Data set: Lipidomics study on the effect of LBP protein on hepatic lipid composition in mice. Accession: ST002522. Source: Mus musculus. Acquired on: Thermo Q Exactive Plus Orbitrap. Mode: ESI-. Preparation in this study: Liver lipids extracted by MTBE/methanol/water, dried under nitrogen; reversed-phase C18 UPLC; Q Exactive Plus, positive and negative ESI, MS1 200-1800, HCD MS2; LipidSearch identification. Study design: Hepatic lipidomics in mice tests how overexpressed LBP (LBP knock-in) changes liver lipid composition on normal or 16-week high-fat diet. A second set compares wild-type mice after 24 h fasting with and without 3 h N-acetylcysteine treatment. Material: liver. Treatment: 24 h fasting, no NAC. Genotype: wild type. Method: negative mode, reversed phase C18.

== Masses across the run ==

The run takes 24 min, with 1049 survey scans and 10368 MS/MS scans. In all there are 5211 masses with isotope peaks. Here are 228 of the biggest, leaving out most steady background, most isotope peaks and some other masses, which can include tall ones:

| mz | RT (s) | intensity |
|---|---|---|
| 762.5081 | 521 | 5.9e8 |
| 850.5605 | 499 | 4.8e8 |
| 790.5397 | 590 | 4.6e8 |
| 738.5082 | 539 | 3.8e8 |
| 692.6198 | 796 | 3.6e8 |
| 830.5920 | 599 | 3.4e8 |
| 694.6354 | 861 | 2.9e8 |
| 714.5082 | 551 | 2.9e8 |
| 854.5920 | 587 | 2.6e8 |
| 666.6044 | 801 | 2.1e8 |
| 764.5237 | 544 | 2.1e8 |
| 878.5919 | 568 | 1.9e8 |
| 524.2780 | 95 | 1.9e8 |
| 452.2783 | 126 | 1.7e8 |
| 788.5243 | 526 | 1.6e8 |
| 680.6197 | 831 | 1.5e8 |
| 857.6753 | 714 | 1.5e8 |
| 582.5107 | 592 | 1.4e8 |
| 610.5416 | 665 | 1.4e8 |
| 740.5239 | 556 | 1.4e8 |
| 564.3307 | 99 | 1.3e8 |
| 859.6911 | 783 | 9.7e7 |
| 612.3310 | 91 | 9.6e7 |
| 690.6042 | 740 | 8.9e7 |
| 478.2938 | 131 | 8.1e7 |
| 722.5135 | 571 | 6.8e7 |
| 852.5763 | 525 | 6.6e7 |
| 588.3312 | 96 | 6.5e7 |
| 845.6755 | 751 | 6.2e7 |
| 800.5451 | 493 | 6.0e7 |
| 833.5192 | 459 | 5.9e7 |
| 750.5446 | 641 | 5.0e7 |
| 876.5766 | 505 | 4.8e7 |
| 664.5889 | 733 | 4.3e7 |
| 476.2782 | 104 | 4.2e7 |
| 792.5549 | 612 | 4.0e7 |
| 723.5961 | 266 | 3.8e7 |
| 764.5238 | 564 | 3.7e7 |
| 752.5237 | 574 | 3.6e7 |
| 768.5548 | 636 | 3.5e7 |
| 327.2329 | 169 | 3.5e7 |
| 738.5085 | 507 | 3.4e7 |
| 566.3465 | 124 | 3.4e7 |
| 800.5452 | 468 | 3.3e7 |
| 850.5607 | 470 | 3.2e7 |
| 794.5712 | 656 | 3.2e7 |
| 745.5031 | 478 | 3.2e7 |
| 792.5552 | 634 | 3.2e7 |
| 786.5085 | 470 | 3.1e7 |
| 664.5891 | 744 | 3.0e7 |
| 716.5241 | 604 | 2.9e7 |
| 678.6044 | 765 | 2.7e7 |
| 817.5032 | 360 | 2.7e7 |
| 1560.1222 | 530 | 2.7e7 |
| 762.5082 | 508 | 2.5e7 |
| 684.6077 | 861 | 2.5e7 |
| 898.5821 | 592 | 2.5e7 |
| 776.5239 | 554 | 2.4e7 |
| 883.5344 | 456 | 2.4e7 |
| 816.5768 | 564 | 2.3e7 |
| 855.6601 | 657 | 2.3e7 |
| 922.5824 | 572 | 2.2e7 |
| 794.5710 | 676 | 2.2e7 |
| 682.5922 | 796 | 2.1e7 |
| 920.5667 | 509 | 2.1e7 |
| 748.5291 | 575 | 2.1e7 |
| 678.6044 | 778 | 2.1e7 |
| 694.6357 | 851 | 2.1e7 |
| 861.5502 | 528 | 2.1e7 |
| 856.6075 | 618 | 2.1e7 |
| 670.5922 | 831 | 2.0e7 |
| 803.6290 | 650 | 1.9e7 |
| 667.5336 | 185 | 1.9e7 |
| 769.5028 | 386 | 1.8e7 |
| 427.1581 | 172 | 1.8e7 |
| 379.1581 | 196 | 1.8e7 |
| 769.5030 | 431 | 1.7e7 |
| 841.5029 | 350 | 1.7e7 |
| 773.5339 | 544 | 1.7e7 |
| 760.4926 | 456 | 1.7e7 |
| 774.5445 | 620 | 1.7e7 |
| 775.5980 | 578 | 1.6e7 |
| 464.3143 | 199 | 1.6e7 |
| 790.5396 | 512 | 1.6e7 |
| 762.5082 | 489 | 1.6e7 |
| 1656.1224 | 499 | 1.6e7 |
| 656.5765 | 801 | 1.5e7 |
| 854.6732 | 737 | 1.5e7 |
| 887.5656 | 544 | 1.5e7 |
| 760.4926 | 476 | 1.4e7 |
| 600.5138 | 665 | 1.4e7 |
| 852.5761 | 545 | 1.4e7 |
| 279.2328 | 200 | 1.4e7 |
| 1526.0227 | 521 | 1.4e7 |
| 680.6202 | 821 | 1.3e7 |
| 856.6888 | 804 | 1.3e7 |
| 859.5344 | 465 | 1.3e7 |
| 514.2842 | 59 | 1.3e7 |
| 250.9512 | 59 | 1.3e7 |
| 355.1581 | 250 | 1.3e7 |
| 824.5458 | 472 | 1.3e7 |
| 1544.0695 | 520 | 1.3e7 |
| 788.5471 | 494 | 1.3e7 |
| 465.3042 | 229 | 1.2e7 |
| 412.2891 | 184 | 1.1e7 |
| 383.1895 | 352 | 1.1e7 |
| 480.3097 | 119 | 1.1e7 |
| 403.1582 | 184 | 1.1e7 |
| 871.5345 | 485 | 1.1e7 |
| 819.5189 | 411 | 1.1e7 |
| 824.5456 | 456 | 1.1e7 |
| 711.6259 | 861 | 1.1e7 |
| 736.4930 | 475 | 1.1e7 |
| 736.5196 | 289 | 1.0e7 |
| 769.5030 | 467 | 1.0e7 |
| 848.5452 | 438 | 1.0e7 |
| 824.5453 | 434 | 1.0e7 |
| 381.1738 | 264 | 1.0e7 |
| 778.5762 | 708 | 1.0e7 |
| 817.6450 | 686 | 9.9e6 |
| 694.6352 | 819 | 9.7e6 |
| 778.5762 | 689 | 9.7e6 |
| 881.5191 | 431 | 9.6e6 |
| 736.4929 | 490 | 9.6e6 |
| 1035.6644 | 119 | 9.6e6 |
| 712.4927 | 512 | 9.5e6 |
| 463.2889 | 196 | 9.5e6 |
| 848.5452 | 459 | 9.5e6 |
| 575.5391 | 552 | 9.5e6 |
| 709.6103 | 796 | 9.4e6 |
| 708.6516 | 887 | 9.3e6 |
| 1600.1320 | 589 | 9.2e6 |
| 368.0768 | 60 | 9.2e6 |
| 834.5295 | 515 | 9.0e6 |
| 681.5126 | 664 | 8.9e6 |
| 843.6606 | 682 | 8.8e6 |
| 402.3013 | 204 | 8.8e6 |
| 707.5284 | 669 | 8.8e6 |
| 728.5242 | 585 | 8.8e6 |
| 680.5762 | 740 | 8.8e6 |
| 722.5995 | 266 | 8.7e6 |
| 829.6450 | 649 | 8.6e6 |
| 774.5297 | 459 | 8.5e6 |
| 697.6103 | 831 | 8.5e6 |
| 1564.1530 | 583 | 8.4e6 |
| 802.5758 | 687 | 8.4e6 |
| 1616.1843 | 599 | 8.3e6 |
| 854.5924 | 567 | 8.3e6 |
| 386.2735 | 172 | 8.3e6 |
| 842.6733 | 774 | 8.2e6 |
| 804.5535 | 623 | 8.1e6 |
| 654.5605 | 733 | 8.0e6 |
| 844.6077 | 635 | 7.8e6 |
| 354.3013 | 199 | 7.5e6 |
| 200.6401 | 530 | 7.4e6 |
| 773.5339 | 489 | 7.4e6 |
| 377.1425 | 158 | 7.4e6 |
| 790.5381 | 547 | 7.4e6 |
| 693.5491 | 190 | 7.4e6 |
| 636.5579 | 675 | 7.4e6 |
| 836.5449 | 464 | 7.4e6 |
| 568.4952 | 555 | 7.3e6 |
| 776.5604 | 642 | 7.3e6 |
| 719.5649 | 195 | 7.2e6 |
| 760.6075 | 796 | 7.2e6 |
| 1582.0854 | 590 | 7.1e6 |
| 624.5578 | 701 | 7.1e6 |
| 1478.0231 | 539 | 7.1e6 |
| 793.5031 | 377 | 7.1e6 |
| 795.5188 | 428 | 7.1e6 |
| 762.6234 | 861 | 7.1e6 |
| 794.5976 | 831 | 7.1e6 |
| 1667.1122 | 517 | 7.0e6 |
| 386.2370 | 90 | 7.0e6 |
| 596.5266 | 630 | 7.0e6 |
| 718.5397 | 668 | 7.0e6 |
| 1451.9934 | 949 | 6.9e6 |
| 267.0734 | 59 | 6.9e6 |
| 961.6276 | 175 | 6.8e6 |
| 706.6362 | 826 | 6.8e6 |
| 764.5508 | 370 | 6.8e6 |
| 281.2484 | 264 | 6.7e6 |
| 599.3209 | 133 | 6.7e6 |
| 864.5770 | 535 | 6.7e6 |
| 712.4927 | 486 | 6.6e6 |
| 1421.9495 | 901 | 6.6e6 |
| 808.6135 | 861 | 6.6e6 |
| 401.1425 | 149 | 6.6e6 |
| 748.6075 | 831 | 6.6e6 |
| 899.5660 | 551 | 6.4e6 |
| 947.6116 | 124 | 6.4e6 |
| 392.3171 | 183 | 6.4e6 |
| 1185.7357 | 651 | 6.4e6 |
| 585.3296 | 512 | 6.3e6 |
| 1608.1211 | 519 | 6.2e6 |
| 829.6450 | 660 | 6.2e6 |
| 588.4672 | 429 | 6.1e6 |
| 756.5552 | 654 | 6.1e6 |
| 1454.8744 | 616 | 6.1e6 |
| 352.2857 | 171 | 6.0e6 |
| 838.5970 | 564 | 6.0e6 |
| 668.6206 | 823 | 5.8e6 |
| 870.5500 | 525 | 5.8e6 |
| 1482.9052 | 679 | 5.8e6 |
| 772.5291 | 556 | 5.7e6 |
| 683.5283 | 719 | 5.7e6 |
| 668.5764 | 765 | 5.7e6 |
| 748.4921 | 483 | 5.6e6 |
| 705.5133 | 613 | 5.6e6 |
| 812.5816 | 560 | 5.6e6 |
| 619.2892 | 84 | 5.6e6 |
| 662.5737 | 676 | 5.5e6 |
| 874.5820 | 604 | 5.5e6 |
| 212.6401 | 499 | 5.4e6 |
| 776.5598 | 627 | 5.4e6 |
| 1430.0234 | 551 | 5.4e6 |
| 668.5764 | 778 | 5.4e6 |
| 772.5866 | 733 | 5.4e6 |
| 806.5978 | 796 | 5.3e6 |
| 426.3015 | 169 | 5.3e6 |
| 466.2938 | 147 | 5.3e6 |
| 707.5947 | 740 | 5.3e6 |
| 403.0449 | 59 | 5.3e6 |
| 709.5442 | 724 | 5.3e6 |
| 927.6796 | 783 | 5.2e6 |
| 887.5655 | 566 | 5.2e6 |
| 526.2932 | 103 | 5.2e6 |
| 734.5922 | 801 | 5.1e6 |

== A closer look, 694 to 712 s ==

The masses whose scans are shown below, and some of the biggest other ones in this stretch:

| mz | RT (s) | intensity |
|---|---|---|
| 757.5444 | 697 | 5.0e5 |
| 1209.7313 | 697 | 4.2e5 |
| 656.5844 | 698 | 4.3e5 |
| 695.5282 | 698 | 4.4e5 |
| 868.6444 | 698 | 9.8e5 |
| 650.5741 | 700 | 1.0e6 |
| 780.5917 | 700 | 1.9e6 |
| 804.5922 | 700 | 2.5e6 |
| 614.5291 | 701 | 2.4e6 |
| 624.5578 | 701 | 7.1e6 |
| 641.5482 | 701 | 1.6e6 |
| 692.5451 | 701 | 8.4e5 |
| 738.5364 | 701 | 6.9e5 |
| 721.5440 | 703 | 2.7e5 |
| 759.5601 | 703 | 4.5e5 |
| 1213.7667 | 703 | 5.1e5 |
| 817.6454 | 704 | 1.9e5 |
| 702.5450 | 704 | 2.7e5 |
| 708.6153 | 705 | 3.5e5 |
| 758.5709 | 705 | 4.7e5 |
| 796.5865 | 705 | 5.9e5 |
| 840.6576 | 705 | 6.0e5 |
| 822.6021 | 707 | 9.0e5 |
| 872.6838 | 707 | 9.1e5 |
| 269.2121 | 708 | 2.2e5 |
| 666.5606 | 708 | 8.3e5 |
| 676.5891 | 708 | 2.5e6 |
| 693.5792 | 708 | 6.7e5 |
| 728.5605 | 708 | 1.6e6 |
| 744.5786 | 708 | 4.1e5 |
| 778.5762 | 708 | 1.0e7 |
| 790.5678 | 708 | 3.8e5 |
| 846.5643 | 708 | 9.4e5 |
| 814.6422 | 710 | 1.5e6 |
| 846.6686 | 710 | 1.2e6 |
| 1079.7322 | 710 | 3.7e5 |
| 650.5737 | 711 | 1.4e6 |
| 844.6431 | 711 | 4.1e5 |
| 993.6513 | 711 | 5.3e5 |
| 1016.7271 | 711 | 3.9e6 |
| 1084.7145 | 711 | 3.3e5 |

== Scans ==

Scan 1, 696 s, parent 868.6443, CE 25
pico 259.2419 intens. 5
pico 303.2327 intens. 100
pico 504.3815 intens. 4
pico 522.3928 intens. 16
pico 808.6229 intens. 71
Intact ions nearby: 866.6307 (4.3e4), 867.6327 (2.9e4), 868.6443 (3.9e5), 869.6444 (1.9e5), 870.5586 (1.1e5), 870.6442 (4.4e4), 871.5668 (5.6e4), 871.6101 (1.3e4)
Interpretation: Likely the lipid PC O-40:4 (C48H90NO7P, [M+HCOO]-).
Annotated peaks:
  259.2419 C19H31-
  303.2327 C20H31O2-
  504.3815 C27H55NO5P-
  522.3928 C27H57NO6P-
  808.6229 C47H87NO7P- (C2H4O2 lost)

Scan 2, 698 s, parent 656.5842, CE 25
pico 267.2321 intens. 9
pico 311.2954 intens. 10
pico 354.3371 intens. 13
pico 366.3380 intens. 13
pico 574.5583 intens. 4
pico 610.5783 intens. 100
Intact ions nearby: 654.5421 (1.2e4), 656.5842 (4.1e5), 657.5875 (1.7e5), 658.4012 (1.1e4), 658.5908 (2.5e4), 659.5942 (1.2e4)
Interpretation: Ion formula C39H78NO6-; adduct and structure open. Class: Sphingolipids.
Annotated peaks:
  267.2321 C17H31O2-
  311.2954 C20H39O2-
  354.3371 C22H44NO2-
  366.3380 C23H44NO2-
  610.5783 C38H76NO4- (CH2O2 lost)

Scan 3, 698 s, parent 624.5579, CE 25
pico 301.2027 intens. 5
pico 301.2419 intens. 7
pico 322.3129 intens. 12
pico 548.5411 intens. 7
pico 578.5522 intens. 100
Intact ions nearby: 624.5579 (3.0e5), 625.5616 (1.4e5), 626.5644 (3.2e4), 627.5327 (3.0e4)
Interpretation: Ion formula C38H74NO5-; adduct and structure open. Class: Sphingolipids.
Annotated peaks:
  301.2027 C16H29O5-
  548.5411 C36H70NO2- (C2H4O3 lost)
  578.5522 C37H72NO3- (CH2O2 lost)

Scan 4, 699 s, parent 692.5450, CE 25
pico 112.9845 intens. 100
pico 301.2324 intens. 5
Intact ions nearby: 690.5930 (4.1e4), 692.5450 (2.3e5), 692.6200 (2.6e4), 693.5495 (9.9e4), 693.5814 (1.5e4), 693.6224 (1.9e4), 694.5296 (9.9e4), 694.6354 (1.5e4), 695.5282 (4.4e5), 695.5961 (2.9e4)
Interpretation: Appears at about the same time as scan 3, and the two masses fit one molecule, C37H73NO3, as [M+HCOO]- there and [M+HCOO+HCOONa]- here. The ion is then C39H75NNaO7-.
Annotated peaks:
  112.9845 C2H2NaO4-

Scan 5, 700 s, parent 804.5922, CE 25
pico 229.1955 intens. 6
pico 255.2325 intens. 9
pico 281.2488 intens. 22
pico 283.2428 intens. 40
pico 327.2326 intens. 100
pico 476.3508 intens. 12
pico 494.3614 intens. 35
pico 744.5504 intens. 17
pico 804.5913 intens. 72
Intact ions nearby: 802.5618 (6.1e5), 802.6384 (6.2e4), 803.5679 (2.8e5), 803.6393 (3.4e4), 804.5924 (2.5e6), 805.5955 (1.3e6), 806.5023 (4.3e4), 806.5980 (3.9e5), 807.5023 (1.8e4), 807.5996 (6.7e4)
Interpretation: Ion formula C47H83NO7P-; adduct and structure open. Class: Glycerophospholipids.
Annotated peaks:
  229.1955 C17H25-
  255.2325 C16H31O2-
  281.2488 C18H33O2-
  283.2428 C21H31-
  327.2326 C22H31O2-
  476.3508 C25H51NO5P-
  494.3614 C25H53NO6P-
  804.5913 precursor

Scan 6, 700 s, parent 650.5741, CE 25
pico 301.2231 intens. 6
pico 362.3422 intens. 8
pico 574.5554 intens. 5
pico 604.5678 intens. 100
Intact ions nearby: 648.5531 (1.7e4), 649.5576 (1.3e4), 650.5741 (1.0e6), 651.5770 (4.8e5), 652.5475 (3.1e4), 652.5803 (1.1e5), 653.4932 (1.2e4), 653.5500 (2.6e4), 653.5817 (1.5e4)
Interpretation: Ion formula C40H76NO5-; adduct and structure open. Class: Sphingolipids.
Annotated peaks:
  362.3422 C24H44NO-
  574.5554 C38H72NO2- (C2H4O3 lost)
  604.5678 C39H74NO3- (CH2O2 lost)

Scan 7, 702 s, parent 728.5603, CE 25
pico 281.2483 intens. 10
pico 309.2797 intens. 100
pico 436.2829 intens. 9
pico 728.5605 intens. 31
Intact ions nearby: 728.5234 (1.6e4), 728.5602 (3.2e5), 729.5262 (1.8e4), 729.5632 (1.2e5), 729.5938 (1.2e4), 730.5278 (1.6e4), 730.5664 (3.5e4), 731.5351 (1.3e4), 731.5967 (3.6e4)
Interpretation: Ion formula C41H79NO7P-; adduct and structure open. Class: Glycerophospholipids.
Annotated peaks:
  281.2483 C18H33O2-
  309.2797 C20H37O2-
  436.2829 C21H43NO6P-
  728.5605 precursor

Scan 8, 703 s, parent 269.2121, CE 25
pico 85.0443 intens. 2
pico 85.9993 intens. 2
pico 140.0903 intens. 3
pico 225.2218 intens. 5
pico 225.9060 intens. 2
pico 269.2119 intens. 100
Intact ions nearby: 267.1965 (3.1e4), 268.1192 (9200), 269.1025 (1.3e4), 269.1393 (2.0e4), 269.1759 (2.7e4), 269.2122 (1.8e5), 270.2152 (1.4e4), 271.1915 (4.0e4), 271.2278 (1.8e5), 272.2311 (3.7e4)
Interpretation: Ion formula probably C16H29O3-.

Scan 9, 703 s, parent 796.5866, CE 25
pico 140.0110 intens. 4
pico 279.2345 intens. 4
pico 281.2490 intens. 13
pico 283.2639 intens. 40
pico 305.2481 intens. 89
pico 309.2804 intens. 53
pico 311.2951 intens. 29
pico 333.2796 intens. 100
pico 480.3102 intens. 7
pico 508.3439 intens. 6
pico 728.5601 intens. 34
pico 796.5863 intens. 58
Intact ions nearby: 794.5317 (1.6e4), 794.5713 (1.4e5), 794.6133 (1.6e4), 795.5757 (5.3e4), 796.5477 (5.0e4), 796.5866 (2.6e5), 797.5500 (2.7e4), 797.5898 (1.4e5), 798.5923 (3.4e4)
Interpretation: Fragments are those of a phosphatidylethanolamine. Mass fits PE 40:3, C45H84NO8P, as [M-H]-. Only the total of carbons and double bonds is known.
Annotated peaks:
  140.0110 C2H7NO4P-
  281.2490 C18H33O2-
  283.2639 C18H35O2-
  305.2481 C20H33O2-
  309.2804 C20H37O2-
  311.2951 C20H39O2-
  333.2796 C22H37O2-
  480.3102 C23H47NO7P-
  728.5601 C41H79NO7P- (C4H4O lost)
  796.5863 precursor

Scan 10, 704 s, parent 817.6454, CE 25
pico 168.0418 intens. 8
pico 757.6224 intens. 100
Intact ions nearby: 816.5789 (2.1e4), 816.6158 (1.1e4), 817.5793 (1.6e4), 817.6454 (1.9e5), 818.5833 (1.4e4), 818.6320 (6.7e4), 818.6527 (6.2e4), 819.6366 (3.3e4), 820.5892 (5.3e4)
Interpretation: Fragments are those of a sphingomyelin. Mass fits SM 39:1;O2, C44H89N2O6P, as [M+HCOO]-.
Annotated peaks:
  757.6224 C43H86N2O6P- (C2H4O2 lost)

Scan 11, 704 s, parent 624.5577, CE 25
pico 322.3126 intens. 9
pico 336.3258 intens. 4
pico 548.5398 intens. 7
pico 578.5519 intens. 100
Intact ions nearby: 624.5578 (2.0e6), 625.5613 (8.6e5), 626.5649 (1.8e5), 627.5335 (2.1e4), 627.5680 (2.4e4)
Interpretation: Ion formula C38H74NO5-; adduct and structure open. Class: Sphingolipids.
Annotated peaks:
  548.5398 C36H70NO2- (C2H4O3 lost)
  578.5519 C37H72NO3- (CH2O2 lost)

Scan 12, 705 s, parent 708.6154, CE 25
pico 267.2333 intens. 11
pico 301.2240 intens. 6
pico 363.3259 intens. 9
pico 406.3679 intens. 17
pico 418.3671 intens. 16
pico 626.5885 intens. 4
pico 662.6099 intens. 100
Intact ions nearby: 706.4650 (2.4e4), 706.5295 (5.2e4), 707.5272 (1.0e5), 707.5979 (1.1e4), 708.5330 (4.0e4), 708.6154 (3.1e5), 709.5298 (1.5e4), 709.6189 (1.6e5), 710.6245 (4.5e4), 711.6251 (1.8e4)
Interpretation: Ion formula C43H82NO6-; adduct and structure open. Class: Sphingolipids.
Annotated peaks:
  267.2333 C17H31O2-
  363.3259 C24H43O2-
  406.3679 C26H48NO2-
  626.5885 C42H76NO2-
  662.6099 C42H80NO4- (CH2O2 lost)

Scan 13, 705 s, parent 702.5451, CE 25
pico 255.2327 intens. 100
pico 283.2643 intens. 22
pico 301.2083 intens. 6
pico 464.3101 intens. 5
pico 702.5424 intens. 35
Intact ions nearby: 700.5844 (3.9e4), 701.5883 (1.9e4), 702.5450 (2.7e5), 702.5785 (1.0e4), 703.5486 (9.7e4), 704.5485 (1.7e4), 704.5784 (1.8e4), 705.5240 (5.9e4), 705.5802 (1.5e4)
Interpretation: Ion formula C39H77NO7P-; adduct and structure open. Class: Glycerophospholipids.
Annotated peaks:
  255.2327 C16H31O2-
  283.2643 C18H35O2-
  702.5424 precursor

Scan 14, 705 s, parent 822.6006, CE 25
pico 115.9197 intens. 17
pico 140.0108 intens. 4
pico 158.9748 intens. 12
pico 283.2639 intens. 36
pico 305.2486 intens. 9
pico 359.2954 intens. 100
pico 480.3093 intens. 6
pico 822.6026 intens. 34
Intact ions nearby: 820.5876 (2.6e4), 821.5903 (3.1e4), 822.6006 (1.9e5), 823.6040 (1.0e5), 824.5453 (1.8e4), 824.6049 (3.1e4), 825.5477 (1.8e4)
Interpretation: The fragments point to phosphatidylethanolamine: PE 18:0_24:4, C47H86NO8P, [M-H]-. Chain lengths come from the fragments; sn-positions and double-bond positions are open.
Annotated peaks:
  140.0108 C2H7NO4P-
  283.2639 C18H35O2-
  305.2486 C20H33O2-
  359.2954 C24H39O2-
  480.3093 C23H47NO7P-
  822.6026 precursor

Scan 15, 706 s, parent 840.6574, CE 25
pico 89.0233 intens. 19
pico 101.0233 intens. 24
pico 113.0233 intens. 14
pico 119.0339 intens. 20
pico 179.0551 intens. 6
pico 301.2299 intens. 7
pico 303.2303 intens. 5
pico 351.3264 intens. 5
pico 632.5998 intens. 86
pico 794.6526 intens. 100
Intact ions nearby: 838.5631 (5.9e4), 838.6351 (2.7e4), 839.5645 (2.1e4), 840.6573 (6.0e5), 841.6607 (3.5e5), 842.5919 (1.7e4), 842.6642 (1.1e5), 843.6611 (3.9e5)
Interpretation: Ion formula C48H90NO10-; adduct and structure open.
Annotated peaks:
  101.0233 C4H5O3-
  113.0233 C5H5O3-
  119.0339 C4H7O4-
  179.0551 C6H11O6-
  351.3264 C23H43O2-
  632.5998 C41H78NO3-
  794.6526 C47H88NO8- (CH2O2 lost)

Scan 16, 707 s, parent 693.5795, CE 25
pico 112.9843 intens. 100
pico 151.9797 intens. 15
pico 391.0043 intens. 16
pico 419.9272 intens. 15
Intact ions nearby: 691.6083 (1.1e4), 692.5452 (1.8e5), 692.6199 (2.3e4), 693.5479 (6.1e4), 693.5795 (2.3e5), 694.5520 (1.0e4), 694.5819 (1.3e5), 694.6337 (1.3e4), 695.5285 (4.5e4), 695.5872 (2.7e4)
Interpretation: Reads as inorganic or metal-containing ion.

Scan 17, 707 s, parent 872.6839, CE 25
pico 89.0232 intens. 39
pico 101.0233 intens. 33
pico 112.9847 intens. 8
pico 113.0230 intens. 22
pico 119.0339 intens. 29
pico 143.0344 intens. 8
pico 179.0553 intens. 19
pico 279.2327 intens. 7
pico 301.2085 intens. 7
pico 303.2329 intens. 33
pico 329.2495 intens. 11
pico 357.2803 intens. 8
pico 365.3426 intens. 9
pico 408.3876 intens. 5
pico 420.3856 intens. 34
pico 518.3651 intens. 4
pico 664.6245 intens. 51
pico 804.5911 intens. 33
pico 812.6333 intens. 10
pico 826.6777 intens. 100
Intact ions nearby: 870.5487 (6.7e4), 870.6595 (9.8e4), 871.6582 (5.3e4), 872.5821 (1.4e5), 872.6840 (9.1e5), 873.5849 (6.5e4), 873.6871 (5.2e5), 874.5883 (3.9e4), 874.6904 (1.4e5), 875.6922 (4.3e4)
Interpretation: Ion formula C49H94NO11-; adduct and structure open.
Annotated peaks:
  101.0233 C4H5O3-
  119.0339 C4H7O4-
  143.0344 C6H7O4-
  179.0553 C6H11O6-
  279.2327 C18H31O2-
  303.2329 C20H31O2-
  357.2803 C24H37O2-
  365.3426 C24H45O2-
  664.6245 C42H82NO4-
  826.6777 C48H92NO9- (CH2O2 lost)

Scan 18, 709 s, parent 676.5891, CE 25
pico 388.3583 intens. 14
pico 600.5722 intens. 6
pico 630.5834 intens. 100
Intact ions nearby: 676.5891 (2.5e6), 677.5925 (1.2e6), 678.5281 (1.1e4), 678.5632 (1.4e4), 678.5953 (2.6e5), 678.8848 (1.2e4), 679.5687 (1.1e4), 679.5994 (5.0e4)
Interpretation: Ion formula C42H78NO5-; adduct and structure open. Class: Sphingolipids.
Annotated peaks:
  388.3583 C26H46NO-
  600.5722 C40H74NO2- (C2H4O3 lost)
  630.5834 C41H76NO3- (CH2O2 lost)

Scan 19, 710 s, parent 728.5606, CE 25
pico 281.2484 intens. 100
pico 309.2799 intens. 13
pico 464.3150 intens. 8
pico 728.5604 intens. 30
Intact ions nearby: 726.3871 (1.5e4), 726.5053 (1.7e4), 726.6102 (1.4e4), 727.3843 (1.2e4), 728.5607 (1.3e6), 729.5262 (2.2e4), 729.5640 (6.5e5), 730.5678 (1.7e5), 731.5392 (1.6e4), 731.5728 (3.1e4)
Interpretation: Ion formula C41H79NO7P-; adduct and structure open. Class: Glycerophospholipids.
Annotated peaks:
  281.2484 C18H33O2-
  309.2799 C20H37O2-
  464.3150 C23H47NO6P-
  728.5604 precursor

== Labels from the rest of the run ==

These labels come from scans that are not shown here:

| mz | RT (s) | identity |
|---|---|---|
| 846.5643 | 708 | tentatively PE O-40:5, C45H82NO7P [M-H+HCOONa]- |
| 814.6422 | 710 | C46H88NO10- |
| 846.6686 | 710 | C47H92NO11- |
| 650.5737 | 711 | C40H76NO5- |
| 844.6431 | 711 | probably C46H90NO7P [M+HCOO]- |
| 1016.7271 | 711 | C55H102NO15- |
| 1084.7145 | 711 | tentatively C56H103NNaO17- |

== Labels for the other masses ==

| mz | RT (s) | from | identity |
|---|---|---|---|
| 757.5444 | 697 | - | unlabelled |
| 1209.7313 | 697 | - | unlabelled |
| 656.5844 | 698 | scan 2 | C39H78NO6- |
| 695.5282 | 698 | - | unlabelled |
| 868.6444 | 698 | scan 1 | likely PC O-40:4, C48H90NO7P [M+HCOO]- |
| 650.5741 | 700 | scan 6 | C40H76NO5- |
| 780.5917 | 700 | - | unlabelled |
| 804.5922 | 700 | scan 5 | C47H83NO7P- |
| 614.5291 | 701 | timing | probably [M+Cl]- of the molecule that gives 624.5578 (C37H73NO3) |
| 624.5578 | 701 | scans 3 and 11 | C38H74NO5-, which with 614.5291, 641.5482 and 692.5451 fits [M+HCOO]- of C37H73NO3 |
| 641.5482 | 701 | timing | probably [M+NO3]- of the molecule that gives 624.5578 (C37H73NO3) |
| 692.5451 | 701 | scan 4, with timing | probably [M+HCOO+HCOONa]- of the molecule that gives 624.5578 (C37H73NO3) |
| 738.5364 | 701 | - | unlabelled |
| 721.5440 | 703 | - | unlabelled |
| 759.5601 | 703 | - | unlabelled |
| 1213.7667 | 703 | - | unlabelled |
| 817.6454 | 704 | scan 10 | SM 39:1;O2, C44H89N2O6P [M+HCOO]- |
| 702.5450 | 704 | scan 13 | C39H77NO7P- |
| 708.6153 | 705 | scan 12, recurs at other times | C43H82NO6- (perhaps background, or a peak's tail) |
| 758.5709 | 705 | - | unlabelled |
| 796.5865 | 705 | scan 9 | PE 40:3, C45H84NO8P [M-H]- |
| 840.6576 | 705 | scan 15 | C48H90NO10- |
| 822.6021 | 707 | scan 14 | PE 18:0_24:4, C47H86NO8P [M-H]- |
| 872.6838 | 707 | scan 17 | C49H94NO11- |
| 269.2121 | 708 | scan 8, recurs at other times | tentatively C16H29O3- (perhaps background, or a peak's tail) |
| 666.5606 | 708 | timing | probably [M+Cl]- of the molecule that gives 676.5891 (C41H77NO3) |
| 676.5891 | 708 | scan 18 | C42H78NO5-, which with 666.5606, 693.5792 and 744.5786 fits [M+HCOO]- of C41H77NO3 |
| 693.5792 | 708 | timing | probably [M+NO3]- of the molecule that gives 676.5891 (C41H77NO3) |
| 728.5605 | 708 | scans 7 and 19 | C41H79NO7P- |
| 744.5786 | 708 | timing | probably [M+HCOO+HCOONa]- of the molecule that gives 676.5891 (C41H77NO3) |
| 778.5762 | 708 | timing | probably [M-H]- of the molecule that gives 846.5643 (tentatively PE O-40:5) |
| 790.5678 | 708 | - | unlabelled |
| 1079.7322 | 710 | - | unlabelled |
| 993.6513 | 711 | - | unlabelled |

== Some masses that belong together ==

- At 701 s, 4 masses probably come from one molecule, C37H73NO3: 624.5578 [M+HCOO]-, 614.5291 [M+Cl]-, 641.5482 [M+NO3]- and 692.5451 [M+HCOO+HCOONa]-.
- At 708 s, 2 masses probably come from one molecule, tentatively PE O-40:5 (C45H82NO7P): 846.5643 [M-H+HCOONa]- and 778.5762 [M-H]-.
- At 708 s, 4 masses probably come from one molecule, C41H77NO3: 676.5891 [M+HCOO]-, 666.5606 [M+Cl]-, 693.5792 [M+NO3]- and 744.5786 [M+HCOO+HCOONa]-.